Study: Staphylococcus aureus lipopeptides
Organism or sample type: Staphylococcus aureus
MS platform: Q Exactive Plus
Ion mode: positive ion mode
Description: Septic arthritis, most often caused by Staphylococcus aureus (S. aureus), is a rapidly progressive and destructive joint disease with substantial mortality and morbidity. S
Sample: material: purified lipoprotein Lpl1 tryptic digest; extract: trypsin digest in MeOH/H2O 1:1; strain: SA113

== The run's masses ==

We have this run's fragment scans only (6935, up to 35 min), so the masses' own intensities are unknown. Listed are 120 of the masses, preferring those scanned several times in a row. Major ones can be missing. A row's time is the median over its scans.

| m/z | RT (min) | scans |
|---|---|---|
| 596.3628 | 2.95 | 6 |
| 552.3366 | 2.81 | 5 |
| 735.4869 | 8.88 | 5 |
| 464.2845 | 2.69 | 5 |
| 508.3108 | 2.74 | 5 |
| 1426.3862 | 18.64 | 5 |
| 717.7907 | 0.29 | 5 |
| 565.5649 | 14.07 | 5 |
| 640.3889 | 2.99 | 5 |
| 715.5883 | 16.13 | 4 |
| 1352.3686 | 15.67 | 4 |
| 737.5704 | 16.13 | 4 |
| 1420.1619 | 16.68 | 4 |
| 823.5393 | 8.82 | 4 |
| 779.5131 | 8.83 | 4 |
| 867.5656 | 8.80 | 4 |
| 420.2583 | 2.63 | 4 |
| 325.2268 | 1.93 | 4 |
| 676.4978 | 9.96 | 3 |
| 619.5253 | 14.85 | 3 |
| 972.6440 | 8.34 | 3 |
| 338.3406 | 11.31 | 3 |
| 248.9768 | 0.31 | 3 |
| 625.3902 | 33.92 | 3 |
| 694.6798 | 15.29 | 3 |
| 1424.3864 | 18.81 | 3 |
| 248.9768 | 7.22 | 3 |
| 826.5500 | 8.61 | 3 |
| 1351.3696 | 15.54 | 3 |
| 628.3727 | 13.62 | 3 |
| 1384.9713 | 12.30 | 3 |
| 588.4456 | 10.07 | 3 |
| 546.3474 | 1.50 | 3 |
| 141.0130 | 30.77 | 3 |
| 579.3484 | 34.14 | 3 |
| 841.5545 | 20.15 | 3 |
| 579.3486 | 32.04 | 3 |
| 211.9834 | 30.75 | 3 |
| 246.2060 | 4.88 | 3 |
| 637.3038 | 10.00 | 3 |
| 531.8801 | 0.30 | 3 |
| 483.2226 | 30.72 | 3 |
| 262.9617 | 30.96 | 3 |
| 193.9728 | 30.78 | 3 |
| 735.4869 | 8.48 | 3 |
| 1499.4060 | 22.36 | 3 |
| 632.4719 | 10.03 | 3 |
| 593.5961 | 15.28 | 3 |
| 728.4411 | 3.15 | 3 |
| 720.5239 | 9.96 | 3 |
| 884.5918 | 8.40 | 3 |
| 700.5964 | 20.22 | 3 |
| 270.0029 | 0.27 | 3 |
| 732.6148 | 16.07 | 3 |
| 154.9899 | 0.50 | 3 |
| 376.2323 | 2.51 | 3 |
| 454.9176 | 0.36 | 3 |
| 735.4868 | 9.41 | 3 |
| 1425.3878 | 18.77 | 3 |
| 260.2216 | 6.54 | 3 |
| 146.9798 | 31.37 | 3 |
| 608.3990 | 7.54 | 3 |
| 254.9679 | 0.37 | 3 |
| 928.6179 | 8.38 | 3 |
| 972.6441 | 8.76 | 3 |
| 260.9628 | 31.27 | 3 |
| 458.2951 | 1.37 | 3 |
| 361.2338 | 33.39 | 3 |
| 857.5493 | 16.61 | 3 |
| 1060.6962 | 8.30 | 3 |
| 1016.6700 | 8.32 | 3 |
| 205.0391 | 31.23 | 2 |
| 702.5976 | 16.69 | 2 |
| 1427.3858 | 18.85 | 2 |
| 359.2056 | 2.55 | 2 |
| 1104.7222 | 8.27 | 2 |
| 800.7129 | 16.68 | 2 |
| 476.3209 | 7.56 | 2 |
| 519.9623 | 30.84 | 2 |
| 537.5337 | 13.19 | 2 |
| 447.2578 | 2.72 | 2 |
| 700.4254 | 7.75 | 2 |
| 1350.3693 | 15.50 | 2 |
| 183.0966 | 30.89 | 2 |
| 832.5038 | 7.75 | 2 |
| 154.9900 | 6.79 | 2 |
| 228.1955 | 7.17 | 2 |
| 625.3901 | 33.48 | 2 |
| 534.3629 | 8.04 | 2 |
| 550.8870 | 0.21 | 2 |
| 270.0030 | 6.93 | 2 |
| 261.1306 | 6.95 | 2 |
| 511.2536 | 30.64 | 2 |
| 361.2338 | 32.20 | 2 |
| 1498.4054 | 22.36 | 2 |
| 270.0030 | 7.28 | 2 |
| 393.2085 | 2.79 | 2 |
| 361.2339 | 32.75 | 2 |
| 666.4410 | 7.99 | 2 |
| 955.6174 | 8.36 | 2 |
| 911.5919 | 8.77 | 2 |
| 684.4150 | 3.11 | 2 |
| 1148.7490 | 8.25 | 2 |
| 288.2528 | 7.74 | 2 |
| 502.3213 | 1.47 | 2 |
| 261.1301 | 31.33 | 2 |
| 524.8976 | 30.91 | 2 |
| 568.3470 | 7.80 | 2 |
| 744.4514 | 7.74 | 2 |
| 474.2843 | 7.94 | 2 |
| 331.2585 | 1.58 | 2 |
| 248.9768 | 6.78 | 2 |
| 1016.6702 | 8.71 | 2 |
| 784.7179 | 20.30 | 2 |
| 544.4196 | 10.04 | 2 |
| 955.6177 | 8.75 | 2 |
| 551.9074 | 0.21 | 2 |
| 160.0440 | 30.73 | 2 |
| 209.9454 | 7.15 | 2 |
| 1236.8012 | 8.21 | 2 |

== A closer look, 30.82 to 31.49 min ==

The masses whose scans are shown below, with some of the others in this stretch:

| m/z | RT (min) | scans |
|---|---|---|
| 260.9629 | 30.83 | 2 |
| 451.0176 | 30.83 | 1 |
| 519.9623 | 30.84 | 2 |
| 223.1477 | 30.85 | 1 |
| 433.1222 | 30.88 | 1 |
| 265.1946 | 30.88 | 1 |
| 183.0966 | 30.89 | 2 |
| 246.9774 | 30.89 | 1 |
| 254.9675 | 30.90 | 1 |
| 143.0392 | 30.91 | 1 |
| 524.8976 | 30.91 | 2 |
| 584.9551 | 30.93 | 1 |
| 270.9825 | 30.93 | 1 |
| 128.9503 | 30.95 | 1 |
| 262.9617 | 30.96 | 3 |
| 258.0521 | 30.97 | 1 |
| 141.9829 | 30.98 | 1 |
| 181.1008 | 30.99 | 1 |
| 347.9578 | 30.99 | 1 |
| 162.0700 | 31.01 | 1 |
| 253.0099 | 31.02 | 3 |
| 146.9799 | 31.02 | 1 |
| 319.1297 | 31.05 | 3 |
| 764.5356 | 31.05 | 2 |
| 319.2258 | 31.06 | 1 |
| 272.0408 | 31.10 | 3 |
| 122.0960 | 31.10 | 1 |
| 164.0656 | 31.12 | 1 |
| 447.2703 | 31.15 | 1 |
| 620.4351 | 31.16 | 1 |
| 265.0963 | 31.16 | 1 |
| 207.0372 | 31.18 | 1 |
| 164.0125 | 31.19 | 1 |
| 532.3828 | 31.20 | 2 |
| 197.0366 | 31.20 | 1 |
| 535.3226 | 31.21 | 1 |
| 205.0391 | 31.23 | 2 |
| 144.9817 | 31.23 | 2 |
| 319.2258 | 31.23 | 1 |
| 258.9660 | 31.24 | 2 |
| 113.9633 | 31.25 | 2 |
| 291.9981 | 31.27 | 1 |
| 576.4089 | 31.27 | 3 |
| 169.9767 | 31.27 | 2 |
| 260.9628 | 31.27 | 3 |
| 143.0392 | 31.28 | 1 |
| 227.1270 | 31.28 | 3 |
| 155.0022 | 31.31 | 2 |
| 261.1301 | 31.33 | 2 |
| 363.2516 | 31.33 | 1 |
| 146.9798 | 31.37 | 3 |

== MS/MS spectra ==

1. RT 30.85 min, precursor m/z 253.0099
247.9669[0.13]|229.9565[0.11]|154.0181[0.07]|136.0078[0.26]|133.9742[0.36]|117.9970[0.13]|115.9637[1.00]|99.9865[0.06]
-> Reads as inorganic or metal-containing ion.

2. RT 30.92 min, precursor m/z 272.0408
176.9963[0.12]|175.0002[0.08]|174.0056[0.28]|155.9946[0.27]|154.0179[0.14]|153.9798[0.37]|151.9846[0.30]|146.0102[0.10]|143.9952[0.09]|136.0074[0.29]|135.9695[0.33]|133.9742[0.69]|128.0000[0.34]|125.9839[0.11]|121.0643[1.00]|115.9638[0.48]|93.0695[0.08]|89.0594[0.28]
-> Mass differences fit C6H10O4 to 125.9839. Fragments with one fitting formula: 121.0643 C8H9O+, 93.0695 C7H9+.

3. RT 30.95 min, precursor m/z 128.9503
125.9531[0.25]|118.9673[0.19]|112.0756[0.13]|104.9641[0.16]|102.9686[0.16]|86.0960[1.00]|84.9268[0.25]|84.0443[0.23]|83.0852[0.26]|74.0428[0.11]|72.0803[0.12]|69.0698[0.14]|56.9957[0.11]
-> Unassigned.

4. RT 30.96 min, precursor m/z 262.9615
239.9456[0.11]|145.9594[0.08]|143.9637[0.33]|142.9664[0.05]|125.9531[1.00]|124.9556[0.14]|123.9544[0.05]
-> Reads as inorganic or metal-containing ion.

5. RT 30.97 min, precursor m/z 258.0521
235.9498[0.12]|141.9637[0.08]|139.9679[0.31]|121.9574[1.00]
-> Reads as inorganic or metal-containing ion.

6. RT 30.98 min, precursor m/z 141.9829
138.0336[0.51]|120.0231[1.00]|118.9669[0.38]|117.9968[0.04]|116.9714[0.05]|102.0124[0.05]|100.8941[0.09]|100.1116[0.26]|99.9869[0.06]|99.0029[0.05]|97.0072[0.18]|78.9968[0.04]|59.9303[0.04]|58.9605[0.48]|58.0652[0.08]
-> Unknown.

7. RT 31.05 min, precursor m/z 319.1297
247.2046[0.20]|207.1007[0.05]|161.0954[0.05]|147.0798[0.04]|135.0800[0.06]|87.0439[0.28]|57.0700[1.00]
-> Tentative formulas, best first: C14H24O6P+ 0.68; C19H20NaO3+ 0.21. If right, neutral C14H23O6P, [M+H]+. If C14H24O6P+: assigned product ions: 207.1007 C12H15O3+, 161.0954 C11H13O+, 147.0798 C10H11O+, 135.0800 C9H11O+, 87.0439 C4H7O2+, 57.0700 C4H9+.

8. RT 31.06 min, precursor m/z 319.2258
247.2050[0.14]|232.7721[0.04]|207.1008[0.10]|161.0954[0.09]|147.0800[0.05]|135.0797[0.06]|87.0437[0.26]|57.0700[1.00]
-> Composition C20H31O3+; not identified further. Class: Benzene and substituted derivatives.
Annotated peaks:
- 57.0700 C4H9+
- 87.0437 C4H7O2+
- 135.0797 C9H11O+
- 147.0800 C10H11O+
- 161.0954 C11H13O+
- 207.1008 C12H15O3+
- 247.2050 C17H27O+ (C3H4O2 lost)

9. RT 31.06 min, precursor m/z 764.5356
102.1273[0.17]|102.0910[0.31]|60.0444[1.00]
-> Fragments with one fitting formula: 102.1273 C6H16N+, 102.0910 C5H12NO+, 60.0444 C2H6NO+.

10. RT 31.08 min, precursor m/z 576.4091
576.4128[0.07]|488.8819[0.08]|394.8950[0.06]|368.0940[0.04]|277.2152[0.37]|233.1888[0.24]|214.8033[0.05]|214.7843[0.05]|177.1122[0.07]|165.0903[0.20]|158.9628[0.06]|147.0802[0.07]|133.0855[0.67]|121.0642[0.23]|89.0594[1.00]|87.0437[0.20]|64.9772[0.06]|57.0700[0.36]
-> Tentatively Anapoe-X-114, CC(C)(C)CC(C)(C)c1ccc(OCCOCCOCCOCCOCCOCCOCCOCCO)cc1 or a related isomer (C30H54O9, [M+NH4]+).
Chance of each structure for C30H54O9 [M+NH4]+:
- Anapoe-X-114, CC(C)(C)CC(C)(C)c1ccc(OCCOCCOCCOCCOCCOCCOCCOCCO)cc1 0.32
- CCCCCCCCc1ccc(OCCOCCOCCOCCOCCOCCOCCOCCO)cc1 0.11
- other 0.57
Annotated peaks:
- 57.0700 C4H9+
- 87.0437 C4H7O2+
- 89.0594 C4H9O2+
- 121.0642 C8H9O+
- 133.0855 C6H13O3+
- 147.0802 C10H11O+
- 165.0903 C10H13O2+
- 177.1122 C8H17O4+
- 233.1888 C16H25O+
- 277.2152 C18H29O2+
- 576.4128 C30H58NO9+ precursor

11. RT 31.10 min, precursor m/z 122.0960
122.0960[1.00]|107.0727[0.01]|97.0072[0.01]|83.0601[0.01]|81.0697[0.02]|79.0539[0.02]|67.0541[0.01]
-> Composition C8H12N+; not identified further. Class: Pyridines and derivatives.
Annotated peaks:
- 67.0541 C5H7+ (C3H5N lost)
- 79.0539 C6H7+ (C2H5N lost)
- 81.0697 C6H9+ (C2H3N lost)
- 107.0727 C7H9N+•
- 122.0960 C8H12N+ precursor

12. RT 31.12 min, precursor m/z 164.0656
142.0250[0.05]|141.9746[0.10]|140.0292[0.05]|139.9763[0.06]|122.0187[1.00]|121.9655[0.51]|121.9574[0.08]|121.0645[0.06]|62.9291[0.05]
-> Mass differences fit C3H6 to 122.0187.

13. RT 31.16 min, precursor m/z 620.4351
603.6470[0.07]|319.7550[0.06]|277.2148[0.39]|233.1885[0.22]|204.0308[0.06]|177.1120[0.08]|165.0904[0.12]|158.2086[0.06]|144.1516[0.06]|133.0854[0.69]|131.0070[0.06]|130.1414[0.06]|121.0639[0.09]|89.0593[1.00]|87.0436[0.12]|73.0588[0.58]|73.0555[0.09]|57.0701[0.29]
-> Tentatively CCCCCCCCc1ccc(OCCOCCOCCOCCOCCOCCOCCOCCOCCO)cc1 or a related isomer (C32H58O10, [M+NH4]+).
Annotated peaks:
- 57.0701 C4H9+
- 87.0436 C4H7O2+
- 89.0593 C4H9O2+
- 121.0639 C8H9O+
- 133.0854 C6H13O3+
- 165.0904 C10H13O2+
- 177.1120 C8H17O4+
- 233.1885 C16H25O+
- 277.2148 C18H29O2+

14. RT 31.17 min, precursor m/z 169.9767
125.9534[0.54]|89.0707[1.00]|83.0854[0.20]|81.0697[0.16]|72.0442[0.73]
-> Unassigned.

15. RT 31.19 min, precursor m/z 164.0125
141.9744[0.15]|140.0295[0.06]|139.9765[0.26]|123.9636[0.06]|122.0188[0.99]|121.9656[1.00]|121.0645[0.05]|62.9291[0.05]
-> Reads as inorganic or metal-containing ion.

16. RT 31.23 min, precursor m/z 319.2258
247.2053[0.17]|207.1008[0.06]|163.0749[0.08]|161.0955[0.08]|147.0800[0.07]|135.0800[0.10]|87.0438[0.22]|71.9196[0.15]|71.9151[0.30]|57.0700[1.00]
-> Composition C20H31O3+; not identified further. Class: Benzene and substituted derivatives.
Annotated peaks:
- 57.0700 C4H9+
- 87.0438 C4H7O2+
- 135.0800 C9H11O+
- 147.0800 C10H11O+
- 161.0955 C11H13O+
- 163.0749 C10H11O2+
- 207.1008 C12H15O3+
- 247.2053 C17H27O+ (C3H4O2 lost)

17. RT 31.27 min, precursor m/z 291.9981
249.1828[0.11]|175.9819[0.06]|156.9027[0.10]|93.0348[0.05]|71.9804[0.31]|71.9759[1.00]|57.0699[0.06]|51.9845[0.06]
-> Reads as inorganic or metal-containing ion.

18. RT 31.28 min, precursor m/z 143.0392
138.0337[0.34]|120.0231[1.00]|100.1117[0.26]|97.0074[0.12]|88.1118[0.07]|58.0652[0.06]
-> Unassigned.

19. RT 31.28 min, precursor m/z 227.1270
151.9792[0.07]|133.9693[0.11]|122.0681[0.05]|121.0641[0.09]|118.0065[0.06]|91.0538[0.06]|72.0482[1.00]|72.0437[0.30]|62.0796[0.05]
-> Fragments with one fitting formula: 121.0641 C8H9O+, 91.0538 C7H7+.

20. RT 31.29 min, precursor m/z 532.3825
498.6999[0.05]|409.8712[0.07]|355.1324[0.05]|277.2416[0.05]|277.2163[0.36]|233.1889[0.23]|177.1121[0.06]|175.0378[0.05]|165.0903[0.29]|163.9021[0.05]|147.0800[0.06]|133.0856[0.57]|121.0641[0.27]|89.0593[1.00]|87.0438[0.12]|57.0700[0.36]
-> Likely CC(C)(C)CC(C)(C)c1ccc(OCCOCCOCCOCCOCCOCCOCCO)cc1 (C28H50O8, [M+NH4]+). Class: Benzene and substituted derivatives.
Chance of each structure for C28H50O8 [M+NH4]+:
- CC(C)(C)CC(C)(C)c1ccc(OCCOCCOCCOCCOCCOCCOCCO)cc1 0.78
- other 0.22
Annotated peaks:
- 57.0700 C4H9+ (*C(C)(C)C)
- 87.0438 C4H7O2+
- 121.0641 C8H9O+
- 147.0800 C10H11O+
- 165.0903 C10H13O2+
- 175.0378 C10H7O3+
- 233.1889 C16H25O+ (*CCOc1ccc(C(C)(C)CC(C)(C)C)cc1)

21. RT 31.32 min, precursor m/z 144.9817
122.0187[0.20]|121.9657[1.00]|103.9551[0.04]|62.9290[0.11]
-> Reads as inorganic or metal-containing ion.

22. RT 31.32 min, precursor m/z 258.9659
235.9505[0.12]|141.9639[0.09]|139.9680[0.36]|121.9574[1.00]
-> Reads as inorganic or metal-containing ion.

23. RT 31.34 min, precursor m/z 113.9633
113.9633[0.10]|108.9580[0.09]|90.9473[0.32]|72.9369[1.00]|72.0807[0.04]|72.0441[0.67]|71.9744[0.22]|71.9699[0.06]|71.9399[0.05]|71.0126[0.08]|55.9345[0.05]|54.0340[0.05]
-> Reads as inorganic or metal-containing ion.

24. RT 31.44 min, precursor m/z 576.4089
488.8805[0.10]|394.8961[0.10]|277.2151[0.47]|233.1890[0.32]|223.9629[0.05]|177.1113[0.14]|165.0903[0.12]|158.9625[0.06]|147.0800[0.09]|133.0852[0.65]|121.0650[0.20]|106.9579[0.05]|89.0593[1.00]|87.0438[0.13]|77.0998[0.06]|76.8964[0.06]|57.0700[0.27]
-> Tentatively Anapoe-X-114, CC(C)(C)CC(C)(C)c1ccc(OCCOCCOCCOCCOCCOCCOCCOCCO)cc1 or a related isomer (C30H54O9, [M+NH4]+).
Chance of each structure for C30H54O9 [M+NH4]+:
- Anapoe-X-114, CC(C)(C)CC(C)(C)c1ccc(OCCOCCOCCOCCOCCOCCOCCOCCO)cc1 0.32
- CCCCCCCCc1ccc(OCCOCCOCCOCCOCCOCCOCCOCCO)cc1 0.11
- other 0.57
Annotated peaks:
- 57.0700 C4H9+
- 87.0438 C4H7O2+
- 89.0593 C4H9O2+
- 121.0650 C8H9O+
- 133.0852 C6H13O3+
- 147.0800 C10H11O+
- 165.0903 C10H13O2+
- 177.1113 C8H17O4+
- 233.1890 C16H25O+
- 277.2151 C18H29O2+

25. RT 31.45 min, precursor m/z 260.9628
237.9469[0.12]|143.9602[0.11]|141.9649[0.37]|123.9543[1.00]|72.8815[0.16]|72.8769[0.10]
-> Reads as inorganic or metal-containing ion.

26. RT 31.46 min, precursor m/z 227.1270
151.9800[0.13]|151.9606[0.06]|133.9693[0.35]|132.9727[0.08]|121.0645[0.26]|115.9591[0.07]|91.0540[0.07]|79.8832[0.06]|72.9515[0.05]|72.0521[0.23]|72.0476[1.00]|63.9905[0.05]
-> Fragments with one fitting formula: 121.0645 C8H9O+, 91.0540 C7H7+.

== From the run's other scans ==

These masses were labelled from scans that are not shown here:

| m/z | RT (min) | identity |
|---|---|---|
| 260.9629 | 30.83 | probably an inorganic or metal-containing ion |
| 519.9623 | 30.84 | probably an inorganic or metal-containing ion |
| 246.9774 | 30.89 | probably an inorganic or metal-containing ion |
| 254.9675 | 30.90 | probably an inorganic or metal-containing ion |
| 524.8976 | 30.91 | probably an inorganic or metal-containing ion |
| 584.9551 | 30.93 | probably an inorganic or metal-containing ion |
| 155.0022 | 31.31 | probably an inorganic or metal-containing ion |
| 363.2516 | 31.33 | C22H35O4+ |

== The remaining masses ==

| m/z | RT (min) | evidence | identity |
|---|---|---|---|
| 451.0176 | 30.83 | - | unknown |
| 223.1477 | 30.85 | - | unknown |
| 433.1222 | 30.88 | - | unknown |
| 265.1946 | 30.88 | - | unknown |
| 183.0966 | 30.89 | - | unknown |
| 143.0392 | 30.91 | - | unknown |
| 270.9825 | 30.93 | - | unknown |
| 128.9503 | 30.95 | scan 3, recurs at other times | unknown (perhaps background, or a peak's tail) |
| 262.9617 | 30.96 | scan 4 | probably an inorganic or metal-containing ion |
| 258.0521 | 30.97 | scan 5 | probably an inorganic or metal-containing ion |
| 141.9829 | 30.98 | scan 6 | unknown |
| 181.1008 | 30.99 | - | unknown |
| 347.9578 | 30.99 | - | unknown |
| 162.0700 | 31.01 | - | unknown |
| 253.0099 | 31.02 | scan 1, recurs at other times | probably an inorganic or metal-containing ion (perhaps background, or a peak's tail) |
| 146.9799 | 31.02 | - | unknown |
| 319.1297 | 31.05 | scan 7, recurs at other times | unknown (perhaps background, or a peak's tail) |
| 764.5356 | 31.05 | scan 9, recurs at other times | unknown (perhaps background, or a peak's tail) |
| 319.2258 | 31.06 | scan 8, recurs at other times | C20H31O3+ (perhaps background, or a peak's tail) |
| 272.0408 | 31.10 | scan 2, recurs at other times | unknown (perhaps background, or a peak's tail) |
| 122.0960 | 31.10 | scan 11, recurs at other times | C8H12N+ (perhaps background, or a peak's tail) |
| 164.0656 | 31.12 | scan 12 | unknown |
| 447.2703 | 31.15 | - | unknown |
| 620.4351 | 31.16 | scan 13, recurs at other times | tentatively CCCCCCCCc1ccc(OCCOCCOCCOCCOCCOCCOCCOCCOCCO)cc1 or an isomer, C32H58O10 [M+NH4]+, usually a lab contaminant (perhaps background, or a peak's tail) |
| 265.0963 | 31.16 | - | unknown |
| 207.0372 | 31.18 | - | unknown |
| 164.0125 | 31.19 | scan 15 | probably an inorganic or metal-containing ion |
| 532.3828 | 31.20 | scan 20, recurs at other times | likely CC(C)(C)CC(C)(C)c1ccc(OCCOCCOCCOCCOCCOCCOCCO)cc1, C28H50O8 [M+NH4]+, usually a lab contaminant (perhaps background, or a peak's tail) |
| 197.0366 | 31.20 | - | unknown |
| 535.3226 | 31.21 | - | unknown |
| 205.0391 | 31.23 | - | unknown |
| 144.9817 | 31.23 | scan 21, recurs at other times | probably an inorganic or metal-containing ion (perhaps background, or a peak's tail) |
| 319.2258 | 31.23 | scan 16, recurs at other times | C20H31O3+ (perhaps background, or a peak's tail) |
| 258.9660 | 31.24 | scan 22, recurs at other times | probably an inorganic or metal-containing ion (perhaps background, or a peak's tail) |
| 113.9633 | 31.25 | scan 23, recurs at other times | probably an inorganic or metal-containing ion (perhaps background, or a peak's tail) |
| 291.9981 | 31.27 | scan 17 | probably an inorganic or metal-containing ion |
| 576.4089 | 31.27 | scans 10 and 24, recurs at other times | tentatively Anapoe-X-114 or an isomer, C30H54O9 [M+NH4]+, usually a lab contaminant (perhaps background, or a peak's tail) |
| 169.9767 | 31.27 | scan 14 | unknown |
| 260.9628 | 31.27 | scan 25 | probably an inorganic or metal-containing ion |
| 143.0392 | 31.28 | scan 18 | unknown |
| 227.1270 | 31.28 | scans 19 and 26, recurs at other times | unknown (perhaps background, or a peak's tail) |
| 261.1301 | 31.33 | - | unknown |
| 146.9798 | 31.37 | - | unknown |